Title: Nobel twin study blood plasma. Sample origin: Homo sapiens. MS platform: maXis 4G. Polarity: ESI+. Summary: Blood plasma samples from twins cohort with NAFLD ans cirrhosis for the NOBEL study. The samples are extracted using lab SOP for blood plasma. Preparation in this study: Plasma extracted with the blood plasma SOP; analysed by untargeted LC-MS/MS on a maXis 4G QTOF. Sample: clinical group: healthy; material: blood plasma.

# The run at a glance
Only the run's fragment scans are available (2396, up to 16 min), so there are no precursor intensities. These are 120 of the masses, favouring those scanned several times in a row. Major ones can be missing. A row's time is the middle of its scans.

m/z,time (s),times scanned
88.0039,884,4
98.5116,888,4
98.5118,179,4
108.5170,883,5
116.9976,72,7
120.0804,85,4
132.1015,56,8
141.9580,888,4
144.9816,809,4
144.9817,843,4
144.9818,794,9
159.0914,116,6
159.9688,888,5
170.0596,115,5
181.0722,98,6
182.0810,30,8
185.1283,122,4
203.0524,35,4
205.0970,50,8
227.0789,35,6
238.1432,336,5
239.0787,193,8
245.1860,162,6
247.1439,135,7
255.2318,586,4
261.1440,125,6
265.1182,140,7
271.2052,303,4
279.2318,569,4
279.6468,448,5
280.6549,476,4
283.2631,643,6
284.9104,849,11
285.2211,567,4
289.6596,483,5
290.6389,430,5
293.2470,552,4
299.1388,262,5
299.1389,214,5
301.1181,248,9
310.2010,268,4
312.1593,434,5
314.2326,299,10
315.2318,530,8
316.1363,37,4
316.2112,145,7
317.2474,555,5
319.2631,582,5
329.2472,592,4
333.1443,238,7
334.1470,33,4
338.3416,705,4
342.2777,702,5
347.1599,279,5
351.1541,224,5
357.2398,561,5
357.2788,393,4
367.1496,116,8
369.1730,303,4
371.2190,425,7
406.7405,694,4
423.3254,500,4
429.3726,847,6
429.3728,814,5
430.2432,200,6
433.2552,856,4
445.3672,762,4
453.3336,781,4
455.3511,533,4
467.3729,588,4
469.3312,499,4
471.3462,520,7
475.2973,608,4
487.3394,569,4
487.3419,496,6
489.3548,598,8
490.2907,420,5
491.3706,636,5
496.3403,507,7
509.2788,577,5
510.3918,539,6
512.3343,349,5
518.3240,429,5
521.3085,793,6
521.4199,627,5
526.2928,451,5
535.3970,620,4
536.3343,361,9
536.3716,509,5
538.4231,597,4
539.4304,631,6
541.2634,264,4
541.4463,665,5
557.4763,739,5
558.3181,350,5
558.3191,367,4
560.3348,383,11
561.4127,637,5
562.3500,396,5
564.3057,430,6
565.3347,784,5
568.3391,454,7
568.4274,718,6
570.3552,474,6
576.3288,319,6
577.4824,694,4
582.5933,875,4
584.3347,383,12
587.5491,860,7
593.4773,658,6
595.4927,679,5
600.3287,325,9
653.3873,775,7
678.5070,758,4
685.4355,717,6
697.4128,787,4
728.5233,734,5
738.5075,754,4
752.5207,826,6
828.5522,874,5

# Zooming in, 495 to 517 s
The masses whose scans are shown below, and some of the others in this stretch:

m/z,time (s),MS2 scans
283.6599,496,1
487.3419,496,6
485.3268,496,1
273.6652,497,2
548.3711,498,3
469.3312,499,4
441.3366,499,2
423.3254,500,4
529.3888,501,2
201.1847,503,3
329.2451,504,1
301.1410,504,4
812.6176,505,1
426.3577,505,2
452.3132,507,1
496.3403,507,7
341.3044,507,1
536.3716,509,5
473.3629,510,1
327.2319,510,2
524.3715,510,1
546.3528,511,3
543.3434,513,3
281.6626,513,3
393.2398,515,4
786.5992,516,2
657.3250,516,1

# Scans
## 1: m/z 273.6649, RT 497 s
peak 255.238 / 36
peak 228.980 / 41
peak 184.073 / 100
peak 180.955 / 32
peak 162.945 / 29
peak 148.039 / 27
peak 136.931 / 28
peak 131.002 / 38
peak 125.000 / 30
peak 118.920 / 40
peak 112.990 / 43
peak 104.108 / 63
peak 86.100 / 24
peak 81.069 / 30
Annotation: Reads as inorganic or metal-containing ion. This scan alone may not settle the call.

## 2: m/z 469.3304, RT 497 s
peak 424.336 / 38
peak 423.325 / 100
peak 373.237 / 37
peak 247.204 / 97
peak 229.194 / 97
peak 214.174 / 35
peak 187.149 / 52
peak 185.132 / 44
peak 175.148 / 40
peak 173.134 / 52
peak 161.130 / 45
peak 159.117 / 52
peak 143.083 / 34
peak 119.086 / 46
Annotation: Losses from the precursor: CH2O2 to 423.325. Fragments with one fitting formula: 119.086 C9H11+. Formula: undetermined. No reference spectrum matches.

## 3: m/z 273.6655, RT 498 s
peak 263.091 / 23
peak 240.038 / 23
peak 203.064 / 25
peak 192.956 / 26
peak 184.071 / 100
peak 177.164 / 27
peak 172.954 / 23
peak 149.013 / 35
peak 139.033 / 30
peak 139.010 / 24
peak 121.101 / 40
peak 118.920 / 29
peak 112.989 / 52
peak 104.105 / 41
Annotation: Reads as inorganic or metal-containing ion. This scan alone may not settle the call.

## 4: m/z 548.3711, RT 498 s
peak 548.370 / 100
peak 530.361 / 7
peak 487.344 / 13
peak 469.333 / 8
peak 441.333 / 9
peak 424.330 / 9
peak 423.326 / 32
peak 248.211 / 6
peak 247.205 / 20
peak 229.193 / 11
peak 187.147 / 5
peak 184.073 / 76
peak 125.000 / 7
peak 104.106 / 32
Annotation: Level 3: LPC 20:2 | C28H54NO7P | [M+H]+.
Peak assignments:
  548.370: C28H55NO7P+ (precursor)
  441.333: C22H50O6P+
  247.205: C17H27O+
  187.147: C14H19+
  184.073: C5H15NO4P+
  125.000: C2H6O4P+
  104.106: C5H14NO+

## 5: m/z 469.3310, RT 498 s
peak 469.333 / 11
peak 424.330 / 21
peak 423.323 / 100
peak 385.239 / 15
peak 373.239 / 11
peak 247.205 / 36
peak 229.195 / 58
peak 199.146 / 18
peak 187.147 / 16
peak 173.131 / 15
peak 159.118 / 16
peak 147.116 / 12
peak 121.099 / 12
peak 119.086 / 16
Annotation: Ion formula C30H45O4+; adduct and structure open.
Candidates for C30H44O4 [M+H]+, with the chance of each:
  C=C(C)C1CCC2(C(=O)O)CCC3(C)C(CCC4C5(C)CC(=O)C(=O)C(C)(C)C5CCC43C)C12: 10%
  Kadsuracoccinic acid a, C=C(C)C1CCC2C(=CCC3(C)C(=C(C)CCC=C(C)C(=O)O)CCC23C)C1(C)CCC(=O)O: 7%
  other: 83%
Peak assignments:
  469.333: C30H45O4+ (precursor)
  423.323: C29H43O2+ loss of CH2O2
  247.205: C17H27O+
  229.195: C17H25+
  173.131: C13H17+
  147.116: C11H15+
  119.086: C9H11+

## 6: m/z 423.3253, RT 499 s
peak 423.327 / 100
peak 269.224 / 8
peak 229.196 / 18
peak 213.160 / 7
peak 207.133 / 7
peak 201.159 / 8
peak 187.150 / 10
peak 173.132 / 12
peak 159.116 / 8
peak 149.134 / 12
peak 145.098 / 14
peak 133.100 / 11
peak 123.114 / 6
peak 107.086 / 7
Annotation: Ion formula C29H43O2+; adduct and structure open. May be an in-source fragment.

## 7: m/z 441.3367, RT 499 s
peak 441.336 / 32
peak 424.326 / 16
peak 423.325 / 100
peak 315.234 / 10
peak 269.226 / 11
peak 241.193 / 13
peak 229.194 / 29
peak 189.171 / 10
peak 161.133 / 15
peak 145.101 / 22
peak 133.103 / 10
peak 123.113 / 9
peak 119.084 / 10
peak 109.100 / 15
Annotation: Ion formula probably C29H45O3+.
Peak assignments:
  441.336: C29H45O3+ (precursor)
  423.325: C29H43O2+ loss of H2O
  269.226: C20H29+
  229.194: C17H25+
  161.133: C12H17+
  145.101: C11H13+

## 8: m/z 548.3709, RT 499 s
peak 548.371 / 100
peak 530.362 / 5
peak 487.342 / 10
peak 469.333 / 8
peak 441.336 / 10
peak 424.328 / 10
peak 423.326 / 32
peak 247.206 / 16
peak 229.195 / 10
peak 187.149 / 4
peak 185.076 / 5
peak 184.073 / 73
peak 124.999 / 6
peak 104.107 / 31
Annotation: Lipid: LPC 20:2 (C28H54NO7P, [M+H]+).
Peak assignments:
  548.371: C28H55NO7P+ (precursor)
  247.206: C17H27O+
  229.195: C17H25+
  184.073: C5H15NO4P+
  124.999: C2H6O4P+
  104.107: C5H14NO+

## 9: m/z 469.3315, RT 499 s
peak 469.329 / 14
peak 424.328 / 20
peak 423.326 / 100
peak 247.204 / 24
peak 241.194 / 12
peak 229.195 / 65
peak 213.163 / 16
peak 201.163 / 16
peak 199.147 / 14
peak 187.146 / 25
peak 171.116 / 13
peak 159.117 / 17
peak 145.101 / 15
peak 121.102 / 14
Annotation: Ion formula C30H45O4+; adduct and structure open.
Peak assignments:
  469.329: C30H45O4+ (precursor)
  423.326: C29H43O2+ loss of CH2O2
  247.204: C17H27O+
  241.194: C18H25+
  229.195: C17H25+
  213.163: C16H21+
  201.163: C15H21+
  199.147: C15H19+
  171.116: C13H15+
  159.117: C12H15+
  145.101: C11H13+
  121.102: C9H13+

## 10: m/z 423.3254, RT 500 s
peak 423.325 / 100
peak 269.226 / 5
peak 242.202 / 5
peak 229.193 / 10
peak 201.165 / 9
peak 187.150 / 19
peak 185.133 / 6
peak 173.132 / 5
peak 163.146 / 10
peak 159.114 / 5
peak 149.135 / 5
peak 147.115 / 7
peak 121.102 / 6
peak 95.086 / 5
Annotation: Ion formula C29H43O2+; adduct and structure open. May be an in-source fragment.

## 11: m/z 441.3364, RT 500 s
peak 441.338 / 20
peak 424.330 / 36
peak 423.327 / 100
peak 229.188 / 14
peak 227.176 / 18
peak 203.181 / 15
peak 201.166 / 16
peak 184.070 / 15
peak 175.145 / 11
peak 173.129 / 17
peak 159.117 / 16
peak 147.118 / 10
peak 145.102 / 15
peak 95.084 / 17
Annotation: Ion formula C29H45O3+; adduct and structure open.

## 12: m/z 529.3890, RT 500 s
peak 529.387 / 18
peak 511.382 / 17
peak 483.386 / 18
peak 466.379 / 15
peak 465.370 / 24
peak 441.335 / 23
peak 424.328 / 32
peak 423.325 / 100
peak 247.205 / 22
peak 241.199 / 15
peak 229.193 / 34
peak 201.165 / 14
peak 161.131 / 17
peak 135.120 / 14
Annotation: Ion formula C33H53O5+; adduct and structure open.
Peak assignments:
  529.387: C33H53O5+ (precursor)
  466.379: C32H50O2+•
  441.335: C29H45O3+ loss of C4H8O2
  423.325: C29H43O2+
  247.205: C17H27O+
  161.131: C12H17+

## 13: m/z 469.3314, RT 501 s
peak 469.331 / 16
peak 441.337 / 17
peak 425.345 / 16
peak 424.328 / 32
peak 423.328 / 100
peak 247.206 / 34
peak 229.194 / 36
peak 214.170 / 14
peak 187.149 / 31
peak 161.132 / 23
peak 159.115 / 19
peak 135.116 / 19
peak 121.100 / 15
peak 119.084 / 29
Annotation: Ion formula probably C30H45O4+.

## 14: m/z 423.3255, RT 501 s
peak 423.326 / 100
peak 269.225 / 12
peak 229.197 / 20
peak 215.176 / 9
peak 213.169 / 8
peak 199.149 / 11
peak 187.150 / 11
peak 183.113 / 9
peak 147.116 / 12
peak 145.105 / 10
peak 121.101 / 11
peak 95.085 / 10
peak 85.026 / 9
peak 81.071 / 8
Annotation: Ion formula probably C29H43O2+.

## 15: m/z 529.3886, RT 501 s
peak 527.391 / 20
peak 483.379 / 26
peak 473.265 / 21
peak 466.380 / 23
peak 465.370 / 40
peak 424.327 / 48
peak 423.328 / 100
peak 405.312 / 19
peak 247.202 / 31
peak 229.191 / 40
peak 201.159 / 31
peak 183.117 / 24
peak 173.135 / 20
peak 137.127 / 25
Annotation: Ion formula C33H53O5+; adduct and structure open. This scan alone may not settle the call. Much of the strong signal is not assigned to this ion.

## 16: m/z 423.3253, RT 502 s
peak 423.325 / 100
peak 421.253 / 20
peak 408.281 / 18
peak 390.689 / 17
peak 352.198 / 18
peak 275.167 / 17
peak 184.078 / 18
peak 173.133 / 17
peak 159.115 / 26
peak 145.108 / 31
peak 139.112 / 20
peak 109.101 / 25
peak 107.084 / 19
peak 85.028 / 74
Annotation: Ion formula C29H43O2+; adduct and structure open. May be an in-source fragment. Much of the strong signal is not assigned to this ion.

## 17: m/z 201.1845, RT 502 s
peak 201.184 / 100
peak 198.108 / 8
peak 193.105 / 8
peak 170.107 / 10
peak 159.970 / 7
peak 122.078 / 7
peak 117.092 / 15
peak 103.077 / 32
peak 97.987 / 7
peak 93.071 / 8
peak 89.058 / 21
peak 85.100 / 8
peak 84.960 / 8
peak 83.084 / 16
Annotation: Ion formula probably C12H25O2+.

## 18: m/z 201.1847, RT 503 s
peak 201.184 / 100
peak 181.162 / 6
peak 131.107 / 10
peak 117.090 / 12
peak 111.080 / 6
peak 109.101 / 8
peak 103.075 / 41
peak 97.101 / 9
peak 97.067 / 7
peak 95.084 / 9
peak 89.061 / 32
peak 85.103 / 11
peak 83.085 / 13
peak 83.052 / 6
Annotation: Ion formula C12H25O2+; adduct and structure open. This scan alone may not settle the call.
Peak assignments:
  201.184: C12H25O2+ (precursor)
  131.107: C7H15O2+ loss of C5H10
  117.090: C6H13O2+ loss of C6H12
  109.101: C8H13+
  103.075: C5H11O2+ loss of C7H14
  97.101: C7H13+
  83.085: C6H11+

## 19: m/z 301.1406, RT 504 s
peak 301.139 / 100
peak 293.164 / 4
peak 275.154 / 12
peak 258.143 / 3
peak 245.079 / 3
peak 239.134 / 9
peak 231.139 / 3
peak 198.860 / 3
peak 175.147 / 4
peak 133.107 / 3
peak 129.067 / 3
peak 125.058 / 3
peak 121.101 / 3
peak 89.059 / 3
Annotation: Ion formula probably C16H22NaO4+.

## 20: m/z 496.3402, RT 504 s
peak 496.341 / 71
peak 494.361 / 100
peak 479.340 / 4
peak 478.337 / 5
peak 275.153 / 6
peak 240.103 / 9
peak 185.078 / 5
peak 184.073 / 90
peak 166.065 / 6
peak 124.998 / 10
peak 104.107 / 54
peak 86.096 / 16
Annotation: Lipid: LPC 16:0 (C24H50NO7P, [M+H]+). The spectrum gives chain length, not branching or attachment site.
Peak assignments:
  496.341: C24H51NO7P+ (precursor)
  184.073: C5H15NO4P+
  166.065: C12H8N+
  104.107: C5H14NO+
  86.096: C5H12N+

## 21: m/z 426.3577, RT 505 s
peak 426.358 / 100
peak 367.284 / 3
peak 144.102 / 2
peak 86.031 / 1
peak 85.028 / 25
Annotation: Fragments are those of a acylcarnitine. Mass fits CAR 18:1, C25H47NO4, as [M+H]+.
Peak assignments:
  426.358: C25H48NO4+ (precursor)
  367.284: C22H39O4+ loss of C3H9N
  144.102: C7H14NO2+
  85.028: C4H5O2+

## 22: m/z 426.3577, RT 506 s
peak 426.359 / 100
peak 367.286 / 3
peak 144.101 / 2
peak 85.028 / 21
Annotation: Ion formula C25H48NO4+; adduct and structure open.
Peak assignments:
  426.359: C25H48NO4+ (precursor)
  144.101: C7H14NO2+
  85.028: C4H5O2+

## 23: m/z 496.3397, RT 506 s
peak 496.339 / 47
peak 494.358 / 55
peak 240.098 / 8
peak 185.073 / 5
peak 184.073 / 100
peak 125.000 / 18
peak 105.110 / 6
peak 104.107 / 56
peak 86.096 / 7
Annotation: [M+H]+ of LPC 16:0, C24H50NO7P (rule-based lipid annotation). Branching and the place of the chain on the backbone are not determined.
Peak assignments:
  496.339: C24H51NO7P+ (precursor)
  240.098: C8H19NO5P+
  184.073: C5H15NO4P+
  125.000: C2H6O4P+
  104.107: C5H14NO+
  86.096: C5H12N+

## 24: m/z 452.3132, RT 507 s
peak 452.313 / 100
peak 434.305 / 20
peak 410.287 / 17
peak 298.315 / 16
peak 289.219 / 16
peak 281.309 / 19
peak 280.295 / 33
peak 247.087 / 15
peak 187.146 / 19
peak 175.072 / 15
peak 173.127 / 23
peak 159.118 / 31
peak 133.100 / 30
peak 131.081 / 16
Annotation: Ion formula probably C22H47NO6P+. This scan alone may not settle the call.

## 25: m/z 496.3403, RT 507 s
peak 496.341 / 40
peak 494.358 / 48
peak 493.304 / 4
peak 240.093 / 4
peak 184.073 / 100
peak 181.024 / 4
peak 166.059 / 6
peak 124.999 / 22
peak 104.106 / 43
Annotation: Fragments are those of a lysophosphatidylcholine. Mass fits LPC 16:0, C24H50NO7P, as [M+H]+.
Peak assignments:
  496.341: C24H51NO7P+ (precursor)
  184.073: C5H15NO4P+
  124.999: C2H6O4P+
  104.106: C5H14NO+

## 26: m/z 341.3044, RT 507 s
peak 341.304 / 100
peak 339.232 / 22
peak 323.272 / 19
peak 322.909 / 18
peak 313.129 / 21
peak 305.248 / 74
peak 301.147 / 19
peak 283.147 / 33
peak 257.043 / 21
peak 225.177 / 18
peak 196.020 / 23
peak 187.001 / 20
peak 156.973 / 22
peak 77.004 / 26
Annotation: Ion formula probably C21H41O3+. This scan alone may not settle the call. Much of the strong signal is not assigned to this ion.

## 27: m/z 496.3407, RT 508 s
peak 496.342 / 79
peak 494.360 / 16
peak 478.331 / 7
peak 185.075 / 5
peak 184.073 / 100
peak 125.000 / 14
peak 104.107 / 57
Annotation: Lipid: LPC 16:0 (C24H50NO7P, [M+H]+).
Peak assignments:
  496.342: C24H51NO7P+ (precursor)
  184.073: C5H15NO4P+
  125.000: C2H6O4P+
  104.107: C5H14NO+

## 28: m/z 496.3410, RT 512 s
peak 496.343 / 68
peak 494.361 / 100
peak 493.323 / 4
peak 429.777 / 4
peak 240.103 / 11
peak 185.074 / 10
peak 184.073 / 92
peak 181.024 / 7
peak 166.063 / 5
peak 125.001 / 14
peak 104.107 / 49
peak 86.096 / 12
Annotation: Level 3: LPC 16:0 | C24H50NO7P | [M+H]+.
Peak assignments:
  496.343: C24H51NO7P+ (precursor)
  184.073: C5H15NO4P+
  166.063: C5H13NO3P+
  104.107: C5H14NO+
  86.096: C5H12N+

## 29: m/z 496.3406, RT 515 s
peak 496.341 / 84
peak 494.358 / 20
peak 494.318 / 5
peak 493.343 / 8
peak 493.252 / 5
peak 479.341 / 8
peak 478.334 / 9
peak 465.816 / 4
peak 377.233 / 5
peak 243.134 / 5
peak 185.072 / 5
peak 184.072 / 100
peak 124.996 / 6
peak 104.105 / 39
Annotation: Ion formula C24H51NO7P+; adduct and structure open. Class: Glycerophospholipids.
Peak assignments:
  496.341: C24H51NO7P+ (precursor)
  184.072: C5H15NO4P+

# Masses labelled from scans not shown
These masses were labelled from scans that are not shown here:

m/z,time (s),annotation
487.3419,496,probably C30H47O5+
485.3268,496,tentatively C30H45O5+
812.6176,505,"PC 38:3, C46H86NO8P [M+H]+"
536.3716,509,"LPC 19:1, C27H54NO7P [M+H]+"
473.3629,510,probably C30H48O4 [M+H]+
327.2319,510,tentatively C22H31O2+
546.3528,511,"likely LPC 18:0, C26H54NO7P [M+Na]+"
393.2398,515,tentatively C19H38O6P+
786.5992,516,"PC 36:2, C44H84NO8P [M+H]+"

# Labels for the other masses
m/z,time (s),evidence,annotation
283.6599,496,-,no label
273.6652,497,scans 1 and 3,probably an inorganic or metal-containing ion
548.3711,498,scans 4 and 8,"LPC 20:2, C28H54NO7P [M+H]+"
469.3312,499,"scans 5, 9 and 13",C30H45O4+
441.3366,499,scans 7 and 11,tentatively C29H45O3+
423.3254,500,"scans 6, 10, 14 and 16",probably C29H43O2+
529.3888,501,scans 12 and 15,C33H53O5+
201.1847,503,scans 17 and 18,tentatively C12H25O2+
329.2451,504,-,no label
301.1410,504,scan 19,tentatively C16H22NaO4+
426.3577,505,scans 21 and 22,"CAR 18:1, C25H47NO4 [M+H]+"
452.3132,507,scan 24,tentatively C22H47NO6P+
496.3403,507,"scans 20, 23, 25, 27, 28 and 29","LPC 16:0, C24H50NO7P [M+H]+"
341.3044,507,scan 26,tentatively C21H41O3+ (the spectrum may be mixed)
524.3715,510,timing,probably [M+H]+ of the molecule that gives 546.3528 (likely LPC 18:0)
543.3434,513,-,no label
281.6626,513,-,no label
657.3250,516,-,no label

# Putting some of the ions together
- At 511 s, 2 masses probably come from one molecule, likely LPC 18:0 (C26H54NO7P): 546.3528 [M+Na]+ and 524.3715 [M+H]+.